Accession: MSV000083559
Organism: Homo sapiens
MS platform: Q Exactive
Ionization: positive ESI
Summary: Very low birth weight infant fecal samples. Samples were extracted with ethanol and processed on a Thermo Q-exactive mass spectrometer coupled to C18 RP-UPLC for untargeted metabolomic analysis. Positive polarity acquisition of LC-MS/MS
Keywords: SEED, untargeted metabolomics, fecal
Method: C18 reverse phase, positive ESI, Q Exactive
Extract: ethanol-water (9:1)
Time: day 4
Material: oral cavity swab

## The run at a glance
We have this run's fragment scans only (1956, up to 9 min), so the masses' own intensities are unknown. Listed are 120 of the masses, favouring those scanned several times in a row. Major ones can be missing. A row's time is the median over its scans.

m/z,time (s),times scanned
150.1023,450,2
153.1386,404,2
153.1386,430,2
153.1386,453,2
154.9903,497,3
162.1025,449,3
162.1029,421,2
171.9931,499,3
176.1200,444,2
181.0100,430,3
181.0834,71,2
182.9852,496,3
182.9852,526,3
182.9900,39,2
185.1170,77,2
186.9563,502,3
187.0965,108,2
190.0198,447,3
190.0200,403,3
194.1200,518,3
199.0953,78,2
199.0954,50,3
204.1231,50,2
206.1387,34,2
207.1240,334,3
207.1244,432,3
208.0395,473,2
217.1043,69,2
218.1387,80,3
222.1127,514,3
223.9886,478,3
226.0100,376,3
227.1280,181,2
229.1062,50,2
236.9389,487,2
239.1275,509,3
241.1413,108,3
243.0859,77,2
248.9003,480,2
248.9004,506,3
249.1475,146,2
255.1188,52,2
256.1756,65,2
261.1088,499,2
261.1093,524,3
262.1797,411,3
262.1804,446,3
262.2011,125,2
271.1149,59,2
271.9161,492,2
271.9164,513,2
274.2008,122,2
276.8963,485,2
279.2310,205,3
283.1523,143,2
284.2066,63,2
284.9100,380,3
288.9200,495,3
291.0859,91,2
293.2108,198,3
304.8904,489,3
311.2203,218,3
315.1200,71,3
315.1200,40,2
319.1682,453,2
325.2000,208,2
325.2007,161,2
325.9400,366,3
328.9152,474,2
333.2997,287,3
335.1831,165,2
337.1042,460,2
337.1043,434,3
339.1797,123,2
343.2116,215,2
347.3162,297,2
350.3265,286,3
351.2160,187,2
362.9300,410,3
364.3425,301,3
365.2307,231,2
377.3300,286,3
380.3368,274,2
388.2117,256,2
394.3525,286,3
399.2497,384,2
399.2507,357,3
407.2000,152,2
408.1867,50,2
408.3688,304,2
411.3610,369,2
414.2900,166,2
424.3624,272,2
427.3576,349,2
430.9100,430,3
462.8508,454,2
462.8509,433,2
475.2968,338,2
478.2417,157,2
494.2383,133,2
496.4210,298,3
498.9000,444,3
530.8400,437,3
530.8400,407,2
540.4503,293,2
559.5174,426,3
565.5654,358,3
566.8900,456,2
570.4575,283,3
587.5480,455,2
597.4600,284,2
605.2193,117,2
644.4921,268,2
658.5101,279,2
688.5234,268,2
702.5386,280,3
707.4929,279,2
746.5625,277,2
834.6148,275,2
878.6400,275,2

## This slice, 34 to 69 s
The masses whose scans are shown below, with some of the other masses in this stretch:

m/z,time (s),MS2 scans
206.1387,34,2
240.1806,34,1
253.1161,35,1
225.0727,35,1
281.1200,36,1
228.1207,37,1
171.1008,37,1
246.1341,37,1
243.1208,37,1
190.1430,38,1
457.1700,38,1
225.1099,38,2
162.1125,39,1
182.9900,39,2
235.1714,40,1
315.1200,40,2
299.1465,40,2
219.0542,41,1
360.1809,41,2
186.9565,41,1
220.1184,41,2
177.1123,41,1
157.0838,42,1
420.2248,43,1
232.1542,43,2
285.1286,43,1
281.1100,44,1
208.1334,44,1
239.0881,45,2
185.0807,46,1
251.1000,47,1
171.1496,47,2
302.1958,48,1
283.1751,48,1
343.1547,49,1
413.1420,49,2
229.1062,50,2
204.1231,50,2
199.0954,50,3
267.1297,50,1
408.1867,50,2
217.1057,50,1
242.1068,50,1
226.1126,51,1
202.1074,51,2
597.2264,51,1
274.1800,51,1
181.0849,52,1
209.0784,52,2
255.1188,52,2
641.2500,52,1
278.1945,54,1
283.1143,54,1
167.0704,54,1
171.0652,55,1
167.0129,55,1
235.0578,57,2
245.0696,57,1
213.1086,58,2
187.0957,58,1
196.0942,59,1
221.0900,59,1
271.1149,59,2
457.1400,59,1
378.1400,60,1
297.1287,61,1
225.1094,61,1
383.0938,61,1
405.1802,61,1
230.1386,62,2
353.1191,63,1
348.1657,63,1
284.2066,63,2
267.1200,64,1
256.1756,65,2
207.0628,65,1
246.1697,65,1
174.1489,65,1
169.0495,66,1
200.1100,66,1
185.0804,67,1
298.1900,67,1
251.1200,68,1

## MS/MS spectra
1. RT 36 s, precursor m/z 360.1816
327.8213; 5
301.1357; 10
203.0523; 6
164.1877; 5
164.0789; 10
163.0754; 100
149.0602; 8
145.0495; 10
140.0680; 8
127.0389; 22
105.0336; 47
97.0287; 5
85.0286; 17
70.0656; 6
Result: Tentative composition C20H26NO5+. A better scan would help confirm this.
Peaks:
  163.0754: C10H11O2+
  149.0602: C9H9O2+
  145.0495: C6H9O4+
  127.0389: C6H7O3+
  105.0336: C7H5O+
  97.0287: C5H5O2+
  85.0286: C4H5O2+
  70.0656: C4H8N+

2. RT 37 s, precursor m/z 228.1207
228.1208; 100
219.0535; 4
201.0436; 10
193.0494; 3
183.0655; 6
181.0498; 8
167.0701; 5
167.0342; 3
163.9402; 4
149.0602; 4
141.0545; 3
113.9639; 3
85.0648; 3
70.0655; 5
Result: Ion C9H19NNaO4+, likely [M+Na]+ of C9H19NO4; structure open.

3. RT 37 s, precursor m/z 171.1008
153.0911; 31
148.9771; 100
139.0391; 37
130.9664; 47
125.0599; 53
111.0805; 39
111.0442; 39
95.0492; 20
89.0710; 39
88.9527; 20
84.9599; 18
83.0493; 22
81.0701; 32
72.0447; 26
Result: Ion C9H15O3+, likely [M+H]+ of C9H14O3; structure open.

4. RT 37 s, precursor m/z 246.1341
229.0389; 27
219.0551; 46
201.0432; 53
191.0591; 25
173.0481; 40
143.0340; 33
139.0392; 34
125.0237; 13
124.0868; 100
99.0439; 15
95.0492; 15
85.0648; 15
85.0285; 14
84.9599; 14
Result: Ion C11H20NO5+, likely [M+NH4]+ of C11H16O5; structure open.

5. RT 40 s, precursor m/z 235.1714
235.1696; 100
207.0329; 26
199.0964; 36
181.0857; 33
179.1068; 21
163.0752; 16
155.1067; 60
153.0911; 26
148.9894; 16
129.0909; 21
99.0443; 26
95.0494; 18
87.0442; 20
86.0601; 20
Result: Ion C15H23O2+, likely [M+H]+ of C15H22O2; structure open.
Peaks:
  235.1696: precursor
  179.1068: C11H15O2+
  163.0752: C10H11O2+
  155.1067: C9H15O2+
  153.0911: C9H13O2+
  129.0909: C7H13O2+
  99.0443: C5H7O2+
  95.0494: C6H7O+
  87.0442: C4H7O2+

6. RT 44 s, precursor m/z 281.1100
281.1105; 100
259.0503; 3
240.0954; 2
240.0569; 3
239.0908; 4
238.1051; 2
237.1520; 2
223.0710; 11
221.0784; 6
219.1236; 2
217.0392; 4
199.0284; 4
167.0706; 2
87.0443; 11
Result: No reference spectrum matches. No confident formula. Losses from the precursor: HNCO to 238.1051. Fragments with one fitting formula: 87.0443 C4H7O2+.

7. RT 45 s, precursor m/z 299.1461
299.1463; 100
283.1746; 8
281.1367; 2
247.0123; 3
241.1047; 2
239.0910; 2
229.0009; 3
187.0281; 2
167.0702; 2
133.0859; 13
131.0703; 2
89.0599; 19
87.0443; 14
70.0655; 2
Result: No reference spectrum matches. No confident formula. Fragments with one fitting formula: 89.0599 C4H9O2+, 87.0443 C4H7O2+, 70.0655 C4H8N+. Often a marker: 89.0599 (polyethylene glycol unit); isomers are possible.

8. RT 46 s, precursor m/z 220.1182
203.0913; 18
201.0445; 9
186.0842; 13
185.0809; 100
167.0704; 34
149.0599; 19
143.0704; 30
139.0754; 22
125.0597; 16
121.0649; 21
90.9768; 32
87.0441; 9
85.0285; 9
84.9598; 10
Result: Ion C9H18NO5+, likely [M+NH4]+ of C9H14O5; structure open.
Peaks:
  203.0913: C9H15O5+
  185.0809: C9H13O4+
  167.0704: C9H11O3+
  149.0599: C9H9O2+
  143.0704: C7H11O3+
  139.0754: C8H11O2+
  125.0597: C7H9O2+
  121.0649: C8H9O+
  87.0441: C4H7O2+
  85.0285: C4H5O2+

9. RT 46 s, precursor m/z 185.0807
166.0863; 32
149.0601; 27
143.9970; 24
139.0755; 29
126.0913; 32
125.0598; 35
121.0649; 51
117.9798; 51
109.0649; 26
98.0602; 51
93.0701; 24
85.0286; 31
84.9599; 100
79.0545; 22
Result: Ion C9H13O4+, likely [M+H]+ of C9H12O4; structure open.
Peaks:
  149.0601: C9H9O2+
  139.0755: C8H11O2+
  125.0598: C7H9O2+
  121.0649: C8H9O+
  109.0649: C7H9O+
  93.0701: C7H9+
  85.0286: C4H5O2+
  79.0545: C6H7+

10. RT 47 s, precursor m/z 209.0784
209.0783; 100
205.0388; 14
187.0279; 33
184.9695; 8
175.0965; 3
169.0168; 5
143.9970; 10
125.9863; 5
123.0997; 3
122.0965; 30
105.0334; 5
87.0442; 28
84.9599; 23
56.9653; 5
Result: The ion is C9H14NaO4+. Another ion of the same compound would help confirm this.

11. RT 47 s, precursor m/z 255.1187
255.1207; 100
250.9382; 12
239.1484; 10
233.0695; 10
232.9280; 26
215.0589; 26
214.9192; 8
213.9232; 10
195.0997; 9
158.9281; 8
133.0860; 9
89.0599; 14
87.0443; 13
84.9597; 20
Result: Tentative composition C11H20NaO5+. A better scan would help confirm this.

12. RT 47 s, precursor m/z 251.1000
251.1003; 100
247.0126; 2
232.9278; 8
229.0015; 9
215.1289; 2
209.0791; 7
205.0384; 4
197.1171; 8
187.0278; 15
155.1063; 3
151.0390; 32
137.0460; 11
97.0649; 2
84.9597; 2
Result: Tentative composition C10H16N2NaO4+. Another ion of the same compound would help confirm this.

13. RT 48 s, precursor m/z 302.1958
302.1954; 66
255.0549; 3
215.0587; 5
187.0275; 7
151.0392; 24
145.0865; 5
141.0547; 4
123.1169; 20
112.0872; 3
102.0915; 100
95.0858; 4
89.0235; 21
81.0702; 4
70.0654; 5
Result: [M+H]+ of C15H27NO5; best candidate, uncertain: CC1(C)CC(OC(=O)CCC(=O)O)CC(C)(C)N1CCO.
Peaks:
  302.1954: precursor
  151.0392: C8H7O3+
  145.0865: C7H13O3+
  123.1169: C9H15+
  102.0915: C5H12NO+
  95.0858: C7H11+
  89.0235: C3H5O3+
  81.0702: C6H9+
  70.0654: C4H8N+
Possible structures for C15H27NO5 [M+H]+ (probability):
  CC1(C)CC(OC(=O)CCC(=O)O)CC(C)(C)N1CCO (0.58)
  CC1(C)CC(O)CC(C)(C)N1CCOC(=O)CCC(=O)O (0.05)
  CCON1C(C)(C)CC(OC(=O)CCC(=O)O)CC1(C)C (0.04)
  CC(O)N1C(C)(C)CC(OC(=O)CCC(=O)O)CC1(C)C (0.03)
  not listed (0.30)

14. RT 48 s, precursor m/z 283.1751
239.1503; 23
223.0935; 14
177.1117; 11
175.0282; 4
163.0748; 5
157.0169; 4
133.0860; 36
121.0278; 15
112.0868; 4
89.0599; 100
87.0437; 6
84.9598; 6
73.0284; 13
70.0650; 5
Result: [M+H]+ of C12H26O7, probably Hexaethylene glycol, OCCOCCOCCOCCOCCOCCO. Class: Organooxygen compounds.
Peaks:
  239.1503: C10H23O6+
  177.1117: C8H17O4+ from *CCOCCOCCOCCO
  133.0860: C6H13O3+ from *CCOCCOCCO
  121.0278: C7H5O2+
  89.0599: C4H9O2+ from *CCOCCO
  87.0437: C4H7O2+
  73.0284: C3H5O2+
Possible structures for C12H26O7 [M+H]+ (probability):
  Hexaethylene glycol, OCCOCCOCCOCCOCCOCCO (0.84)
  not listed (0.16)

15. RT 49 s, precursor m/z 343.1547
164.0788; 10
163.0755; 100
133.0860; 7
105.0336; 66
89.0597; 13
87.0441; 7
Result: [M+H]+ of C20H22O5; best candidate, uncertain: Di(propylene glycol) dibenzoate, CC(COCC(C)OC(=O)c1ccccc1)OC(=O)c1ccccc1. Class: Benzene and substituted derivatives.
Peaks:
  163.0755: C10H11O2+
  105.0336: C7H5O+
  87.0441: C4H7O2+
Possible structures for C20H22O5 [M+H]+ (probability):
  Di(propylene glycol) dibenzoate, CC(COCC(C)OC(=O)c1ccccc1)OC(=O)c1ccccc1 (0.60)
  2-(2-benzoyloxypropoxy)propyl benzoate, CC(COC(=O)c1ccccc1)OCC(C)OC(=O)c1ccccc1 (0.11)
  3-(3-benzoyloxypropoxy)propyl benzoate, O=C(OCCCOCCCOC(=O)c1ccccc1)c1ccccc1 (0.10)
  2-(1-benzoyloxypropan-2-yloxy)propyl benzoate, CC(COC(=O)c1ccccc1)OC(C)COC(=O)c1ccccc1 (0.09)
  not listed (0.10)

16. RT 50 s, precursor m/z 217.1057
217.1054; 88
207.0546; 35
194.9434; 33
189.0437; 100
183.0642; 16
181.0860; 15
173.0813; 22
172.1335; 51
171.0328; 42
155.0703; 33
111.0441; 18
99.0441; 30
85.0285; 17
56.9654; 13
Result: Tentative composition C9H14N4NaO+. A better scan would help confirm this.

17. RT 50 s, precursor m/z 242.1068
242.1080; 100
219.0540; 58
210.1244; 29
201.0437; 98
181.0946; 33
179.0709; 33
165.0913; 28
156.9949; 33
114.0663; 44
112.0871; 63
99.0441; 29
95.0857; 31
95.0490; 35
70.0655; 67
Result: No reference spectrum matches. No confident formula. Fragments with one fitting formula: 95.0857 C7H11+, 70.0655 C4H8N+. Often a marker: 70.0655 (proline immonium); isomers are possible.

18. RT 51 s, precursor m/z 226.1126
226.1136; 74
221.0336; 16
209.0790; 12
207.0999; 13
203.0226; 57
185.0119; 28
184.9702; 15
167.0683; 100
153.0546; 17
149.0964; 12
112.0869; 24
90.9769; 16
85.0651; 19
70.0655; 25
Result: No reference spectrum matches. No confident formula. Fragments with one fitting formula: 70.0655 C4H8N+. Often a marker: 70.0655 (proline immonium); isomers are possible.

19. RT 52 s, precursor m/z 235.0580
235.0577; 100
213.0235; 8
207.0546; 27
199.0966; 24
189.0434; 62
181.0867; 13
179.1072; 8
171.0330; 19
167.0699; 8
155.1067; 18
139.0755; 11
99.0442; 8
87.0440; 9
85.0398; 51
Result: Tentative composition C10H12NaO5+. Another ion of the same compound would help confirm this. Much of the strong signal is not assigned to this ion.

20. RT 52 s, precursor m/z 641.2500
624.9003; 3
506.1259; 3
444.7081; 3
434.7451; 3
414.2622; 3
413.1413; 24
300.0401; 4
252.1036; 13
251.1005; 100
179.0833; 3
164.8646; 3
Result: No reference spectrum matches. No confident formula.

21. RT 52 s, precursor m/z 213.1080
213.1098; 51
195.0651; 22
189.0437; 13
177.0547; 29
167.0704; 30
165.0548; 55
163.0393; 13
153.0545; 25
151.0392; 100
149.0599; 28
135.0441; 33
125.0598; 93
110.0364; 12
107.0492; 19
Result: Tentative composition C9H18NaO4+. This spectrum alone may not be enough to confirm it. Much of the strong signal is not assigned to this ion.

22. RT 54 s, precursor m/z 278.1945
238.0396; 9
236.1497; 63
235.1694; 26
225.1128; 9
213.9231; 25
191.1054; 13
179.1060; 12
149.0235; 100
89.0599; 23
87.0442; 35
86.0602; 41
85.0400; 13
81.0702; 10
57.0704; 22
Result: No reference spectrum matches. No confident formula. Fragments with one fitting formula: 89.0599 C4H9O2+, 87.0442 C4H7O2+, 86.0602 C4H8NO+, 85.0400 C3H5N2O+, 81.0702 C6H9+, 57.0704 C4H9+. Often a marker: 89.0599 (polyethylene glycol unit); isomers are possible.

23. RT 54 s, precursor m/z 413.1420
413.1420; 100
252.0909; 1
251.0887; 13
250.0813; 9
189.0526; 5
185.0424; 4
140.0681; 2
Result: Ion C17H26NaO10+, likely [M+Na]+ of C17H26O10; structure open.
Peaks:
  413.1420: precursor
  251.0887: C11H16NaO5+
  250.0813: C11H15NaO5+•
  189.0526: C9H10NaO3+
  185.0424: C6H10NaO5+
Possible structures for C17H26O10 [M+Na]+ (probability):
  COc1cc(CC(O)CO)cc(OC)c1OC1OC(CO)C(O)C(O)C1O (0.48)
  not listed (0.52)

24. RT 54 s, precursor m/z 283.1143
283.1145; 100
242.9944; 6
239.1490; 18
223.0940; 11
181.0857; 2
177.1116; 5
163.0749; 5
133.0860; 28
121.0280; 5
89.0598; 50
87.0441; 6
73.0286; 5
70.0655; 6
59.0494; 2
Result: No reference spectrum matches. No confident formula. Losses from the precursor: C2H4O2 to 223.0940. Fragments with one fitting formula: 89.0598 C4H9O2+, 87.0441 C4H7O2+, 73.0286 C3H5O2+, 70.0655 C4H8N+. Often a marker: 89.0598 (polyethylene glycol unit); isomers are possible.

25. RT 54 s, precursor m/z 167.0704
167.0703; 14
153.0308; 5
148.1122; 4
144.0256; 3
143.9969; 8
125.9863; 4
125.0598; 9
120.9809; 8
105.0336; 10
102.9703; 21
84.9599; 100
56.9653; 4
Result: The ion is C9H11O3+. Much of the strong signal is not assigned to this ion.

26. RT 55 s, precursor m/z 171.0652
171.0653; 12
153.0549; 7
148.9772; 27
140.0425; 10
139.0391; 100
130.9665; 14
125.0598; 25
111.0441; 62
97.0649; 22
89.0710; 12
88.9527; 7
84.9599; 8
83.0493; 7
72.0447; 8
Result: Ion C8H11O4+, likely [M+H]+ of C8H10O4; structure open.
Peaks:
  171.0653: precursor
  153.0549: C8H9O3+
  139.0391: C7H7O3+
  125.0598: C7H9O2+
  111.0441: C6H7O2+
  97.0649: C6H9O+
  83.0493: C5H7O+

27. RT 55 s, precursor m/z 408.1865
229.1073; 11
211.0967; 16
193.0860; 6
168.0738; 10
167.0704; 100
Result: Appears at about the same time as scan 23, and together they fit one molecule, C17H26O10, as [M+Na]+ there and [M+NH4]+ here. Tentatively COc1cc(CC(O)CO)cc(OC)c1OC1OC(CO)C(O)C(O)C1O or a related isomer (C17H26O10, [M+NH4]+).
Peaks:
  229.1073: C11H17O5+
  211.0967: C11H15O4+
  193.0860: C11H13O3+
  167.0704: C9H11O3+

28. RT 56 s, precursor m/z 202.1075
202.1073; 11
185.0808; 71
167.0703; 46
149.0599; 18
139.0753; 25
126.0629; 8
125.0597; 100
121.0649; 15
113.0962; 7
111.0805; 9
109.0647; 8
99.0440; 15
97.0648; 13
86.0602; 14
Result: Elutes with scan 9, and the two masses fit one molecule, C9H12O4, as [M+H]+ there and [M+NH4]+ here. So this ion is probably C9H16NO4+.
Peaks:
  202.1073: precursor
  185.0808: C9H13O4+
  167.0703: C9H11O3+
  149.0599: C9H9O2+
  139.0753: C8H11O2+
  125.0597: C7H9O2+
  121.0649: C8H9O+
  113.0962: C7H13O+
  111.0805: C7H11O+
  109.0647: C7H9O+
  99.0440: C5H7O2+
  97.0648: C6H9O+

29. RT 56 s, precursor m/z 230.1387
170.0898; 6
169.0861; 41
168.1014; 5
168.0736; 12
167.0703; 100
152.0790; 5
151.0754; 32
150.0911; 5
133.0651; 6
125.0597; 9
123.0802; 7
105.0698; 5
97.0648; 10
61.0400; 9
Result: Ion C11H20NO4+, likely [M+NH4]+ of C11H16O4; structure open.
Peaks:
  169.0861: C9H13O3+
  168.1014: C9H14NO2+
  167.0703: C9H11O3+
  151.0754: C9H11O2+
  150.0911: C9H12NO+
  133.0651: C9H9O+
  125.0597: C7H9O2+
  123.0802: C8H11O+
  105.0698: C8H9+
  97.0648: C6H9O+

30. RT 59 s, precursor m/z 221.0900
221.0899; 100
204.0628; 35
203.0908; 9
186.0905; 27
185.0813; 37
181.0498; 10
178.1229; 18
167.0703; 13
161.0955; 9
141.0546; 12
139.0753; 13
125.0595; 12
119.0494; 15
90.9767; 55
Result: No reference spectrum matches. No confident formula. Losses from the precursor: NH3 to 204.0628.

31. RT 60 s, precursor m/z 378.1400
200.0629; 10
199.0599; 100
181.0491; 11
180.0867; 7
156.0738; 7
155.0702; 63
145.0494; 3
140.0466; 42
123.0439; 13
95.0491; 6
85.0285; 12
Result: [M+NH4]+ of C15H20O10: Glucosyringic acid, COc1cc(C(=O)O)cc(OC)c1OC1OC(CO)C(O)C(O)C1O, or an isomer much like it. Class: Tannins.
Peaks:
  199.0599: C9H11O5+
  181.0491: C9H9O4+
  180.0867: C6H14NO5+
  155.0702: C8H11O3+
  140.0466: C7H8O3+•
  123.0439: C7H7O2+
  95.0491: C6H7O+
  85.0285: C4H5O2+
Possible structures for C15H20O10 [M+NH4]+ (probability):
  Glucosyringic acid, COc1cc(C(=O)O)cc(OC)c1OC1OC(CO)C(O)C(O)C1O (0.40)
  Benzoic acid + 1O, 2MeO, O-Hex, COc1cc(C(=O)OC2OC(CO)C(O)C(O)C2O)cc(OC)c1O (0.12)
  not listed (0.48)

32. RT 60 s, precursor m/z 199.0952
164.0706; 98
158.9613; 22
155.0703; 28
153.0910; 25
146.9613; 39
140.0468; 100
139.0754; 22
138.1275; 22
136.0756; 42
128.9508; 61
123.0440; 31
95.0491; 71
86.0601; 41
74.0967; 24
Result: Ion C10H15O4+, likely [M+H]+ of C10H14O4; structure open.
Peaks:
  155.0703: C8H11O3+
  153.0910: C9H13O2+
  140.0468: C7H8O3+•
  139.0754: C8H11O2+
  123.0440: C7H7O2+
  95.0491: C6H7O+

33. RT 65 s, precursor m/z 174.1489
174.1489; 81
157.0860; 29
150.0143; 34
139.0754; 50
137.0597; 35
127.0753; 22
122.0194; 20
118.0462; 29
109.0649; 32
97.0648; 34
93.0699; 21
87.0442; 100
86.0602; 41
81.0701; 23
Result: Ion C9H20NO2+, likely [M+H]+ of C9H19NO2; structure open.
Peaks:
  174.1489: precursor
  97.0648: C6H9O+
  93.0699: C7H9+
  87.0442: C4H7O2+
  86.0602: C4H8NO+
  81.0701: C6H9+
Possible structures for C9H19NO2 [M+H]+ (probability):
  4-(pentan-2-ylamino)butanoic acid, CCCC(C)NCCCC(=O)O (0.10)
  4-(pentylamino)butanoic acid, CCCCCNCCCC(=O)O (0.08)
  4-(2-methylbutylamino)butanoic acid, CCC(C)CNCCCC(=O)O (0.05)
  not listed (0.77)

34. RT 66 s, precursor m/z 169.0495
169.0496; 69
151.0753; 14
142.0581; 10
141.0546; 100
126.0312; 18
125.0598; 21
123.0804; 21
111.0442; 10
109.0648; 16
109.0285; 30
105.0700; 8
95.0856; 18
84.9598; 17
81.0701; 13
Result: Ion C8H9O4+, likely [M+H]+ of C8H8O4; structure open.
Peaks:
  169.0496: precursor
  141.0546: C7H9O3+
  126.0312: C6H6O3+•
  125.0598: C7H9O2+
  111.0442: C6H7O2+
  109.0285: C6H5O2+
  81.0701: C6H9+
Possible structures for C8H8O4 [M+H]+ (probability):
  2,6-Dimethoxyquinone, COC1=CC(=O)C=C(OC)C1=O (0.18)
  2,5-Dimethoxy-1,4-benzoquinone, COC1=CC(=O)C(OC)=CC1=O (0.14)
  4,5-dimethoxycyclohexa-3,5-diene-1,2-dione, COC1=CC(=O)C(=O)C=C1OC (0.05)
  3,5-dimethoxycyclohexa-3,5-diene-1,2-dione, COC1=CC(=O)C(=O)C(OC)=C1 (0.04)
  not listed (0.59)

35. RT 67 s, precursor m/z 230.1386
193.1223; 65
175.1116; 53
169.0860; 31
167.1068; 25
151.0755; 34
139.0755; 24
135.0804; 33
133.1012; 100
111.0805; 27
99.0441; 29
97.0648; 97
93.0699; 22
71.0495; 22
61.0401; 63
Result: Ion C11H20NO4+, likely [M+NH4]+ of C11H16O4; structure open.
Peaks:
  169.0860: C9H13O3+
  167.1068: C10H15O2+
  151.0755: C9H11O2+
  139.0755: C8H11O2+
  135.0804: C9H11O+
  133.1012: C10H13+
  111.0805: C7H11O+
  99.0441: C5H7O2+
  97.0648: C6H9O+
  93.0699: C7H9+
  71.0495: C4H7O+

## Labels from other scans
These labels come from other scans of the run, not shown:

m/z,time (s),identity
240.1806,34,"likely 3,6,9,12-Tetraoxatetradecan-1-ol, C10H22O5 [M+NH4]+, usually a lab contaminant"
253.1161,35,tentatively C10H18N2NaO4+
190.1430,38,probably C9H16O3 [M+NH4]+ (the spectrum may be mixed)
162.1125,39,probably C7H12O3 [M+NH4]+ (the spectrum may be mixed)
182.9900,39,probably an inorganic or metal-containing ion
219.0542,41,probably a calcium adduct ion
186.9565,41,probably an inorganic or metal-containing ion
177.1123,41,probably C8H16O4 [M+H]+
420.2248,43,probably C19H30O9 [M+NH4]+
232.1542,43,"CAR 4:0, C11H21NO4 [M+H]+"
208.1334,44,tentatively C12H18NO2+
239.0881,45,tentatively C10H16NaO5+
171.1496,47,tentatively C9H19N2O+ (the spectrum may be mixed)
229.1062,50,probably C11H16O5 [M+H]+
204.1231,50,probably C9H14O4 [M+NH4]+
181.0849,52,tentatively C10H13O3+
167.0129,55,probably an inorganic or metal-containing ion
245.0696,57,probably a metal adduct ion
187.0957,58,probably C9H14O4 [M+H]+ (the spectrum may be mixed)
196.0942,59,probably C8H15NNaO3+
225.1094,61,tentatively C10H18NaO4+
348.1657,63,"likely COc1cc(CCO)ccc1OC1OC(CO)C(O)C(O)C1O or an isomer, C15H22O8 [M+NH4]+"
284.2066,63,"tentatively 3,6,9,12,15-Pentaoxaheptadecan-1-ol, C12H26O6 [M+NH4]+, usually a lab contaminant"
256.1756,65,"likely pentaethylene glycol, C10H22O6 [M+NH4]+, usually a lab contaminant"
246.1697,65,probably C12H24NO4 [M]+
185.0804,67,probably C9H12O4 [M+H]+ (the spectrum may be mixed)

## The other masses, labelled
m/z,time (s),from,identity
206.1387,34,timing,probably [M+H]+ of the molecule that gives 228.1207 (C9H19NO4)
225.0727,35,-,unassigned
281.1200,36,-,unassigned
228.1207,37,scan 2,probably C9H19NO4 [M+Na]+
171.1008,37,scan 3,probably C9H14O3 [M+H]+
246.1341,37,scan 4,probably C11H16O5 [M+NH4]+
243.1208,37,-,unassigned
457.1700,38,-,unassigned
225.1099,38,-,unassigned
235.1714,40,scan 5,probably C15H22O2 [M+H]+
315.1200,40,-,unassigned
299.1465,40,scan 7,unassigned
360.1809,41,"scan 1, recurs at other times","tentatively C20H26NO5+ (perhaps background, or a peak's tail)"
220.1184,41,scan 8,probably C9H14O5 [M+NH4]+
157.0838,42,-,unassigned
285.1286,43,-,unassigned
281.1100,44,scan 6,unassigned
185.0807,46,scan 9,probably C9H12O4 [M+H]+
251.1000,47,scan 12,tentatively C10H16N2NaO4+
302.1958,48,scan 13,"tentatively CC1(C)CC(OC(=O)CCC(=O)O)CC(C)(C)N1CCO, C15H27NO5 [M+H]+, usually a lab contaminant"
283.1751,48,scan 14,"likely Hexaethylene glycol, C12H26O7 [M+H]+, usually a lab contaminant"
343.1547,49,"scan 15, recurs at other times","tentatively Di(propylene glycol) dibenzoate, C20H22O5 [M+H]+, usually a lab contaminant (perhaps background, or a peak's tail)"
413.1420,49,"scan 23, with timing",probably [M+Na]+ of the molecule that gives 408.1867 (tentatively COc1cc(CC(O)CO)cc(OC)c1OC1OC(CO)C(O)C(O)C1O or an isomer)
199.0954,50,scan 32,probably C10H14O4 [M+H]+
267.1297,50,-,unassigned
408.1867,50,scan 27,"tentatively COc1cc(CC(O)CO)cc(OC)c1OC1OC(CO)C(O)C(O)C1O or an isomer, C17H26O10 [M+NH4]+"
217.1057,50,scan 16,tentatively C9H14N4NaO+
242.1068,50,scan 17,unassigned
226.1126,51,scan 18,unassigned
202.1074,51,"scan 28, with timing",probably [M+NH4]+ of the molecule that gives 185.0807 (C9H12O4)
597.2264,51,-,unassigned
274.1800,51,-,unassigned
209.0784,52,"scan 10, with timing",probably [M+Na]+ of the molecule that gives 204.1231 (C9H14O4)
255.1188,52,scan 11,tentatively C11H20NaO5+
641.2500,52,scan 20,unassigned
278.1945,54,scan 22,unassigned
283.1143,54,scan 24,unassigned
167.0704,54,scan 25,probably C9H11O3+ (the spectrum may be mixed)
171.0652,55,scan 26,probably C8H10O4 [M+H]+
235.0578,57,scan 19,tentatively C10H12NaO5+ (the spectrum may be mixed)
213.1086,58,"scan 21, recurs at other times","tentatively C9H18NaO4+ (the spectrum may be mixed) (perhaps background, or a peak's tail)"
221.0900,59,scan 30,unassigned
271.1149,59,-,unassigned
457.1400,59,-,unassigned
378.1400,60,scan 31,"Glucosyringic acid or an isomer, C15H20O10 [M+NH4]+"
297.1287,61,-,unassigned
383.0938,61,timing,probably [M+Na]+ of the molecule that gives 378.1400 (Glucosyringic acid or an isomer)
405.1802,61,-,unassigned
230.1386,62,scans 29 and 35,probably C11H16O4 [M+NH4]+
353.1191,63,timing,probably [M+Na]+ of the molecule that gives 348.1657 (likely COc1cc(CCO)ccc1OC1OC(CO)C(O)C(O)C1O or an isomer)
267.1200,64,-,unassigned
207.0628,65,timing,probably [M+Na]+ of the molecule that gives 185.0804 (C9H12O4)
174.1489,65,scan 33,probably C9H19NO2 [M+H]+
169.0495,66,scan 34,probably C8H8O4 [M+H]+
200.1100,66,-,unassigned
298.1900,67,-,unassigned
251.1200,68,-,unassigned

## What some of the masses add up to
- At 37 s, 2 masses probably come from one molecule, C9H19NO4: 228.1207 [M+Na]+ and 206.1387 [M+H]+.
- At 46 s, 2 masses probably come from one molecule, C9H12O4: 185.0807 [M+H]+ and 202.1074 [M+NH4]+.
- At 50 s, 2 masses probably come from one molecule, C9H14O4: 204.1231 [M+NH4]+ and 209.0784 [M+Na]+.
- At 50 s, 2 masses probably come from one molecule, tentatively COc1cc(CC(O)CO)cc(OC)c1OC1OC(CO)C(O)C(O)C1O or an isomer (C17H26O10): 408.1867 [M+NH4]+ and 413.1420 [M+Na]+.
- At 60 s, 2 masses probably come from one molecule, Glucosyringic acid or an isomer (C15H20O10): 378.1400 [M+NH4]+ and 383.0938 [M+Na]+.
- At 63 s, 2 masses probably come from one molecule, likely COc1cc(CCO)ccc1OC1OC(CO)C(O)C(O)C1O or an isomer (C15H22O8): 348.1657 [M+NH4]+ and 353.1191 [M+Na]+.
- At 67 s, 2 masses probably come from one molecule, C9H12O4: 185.0804 [M+H]+ and 207.0628 [M+Na]+.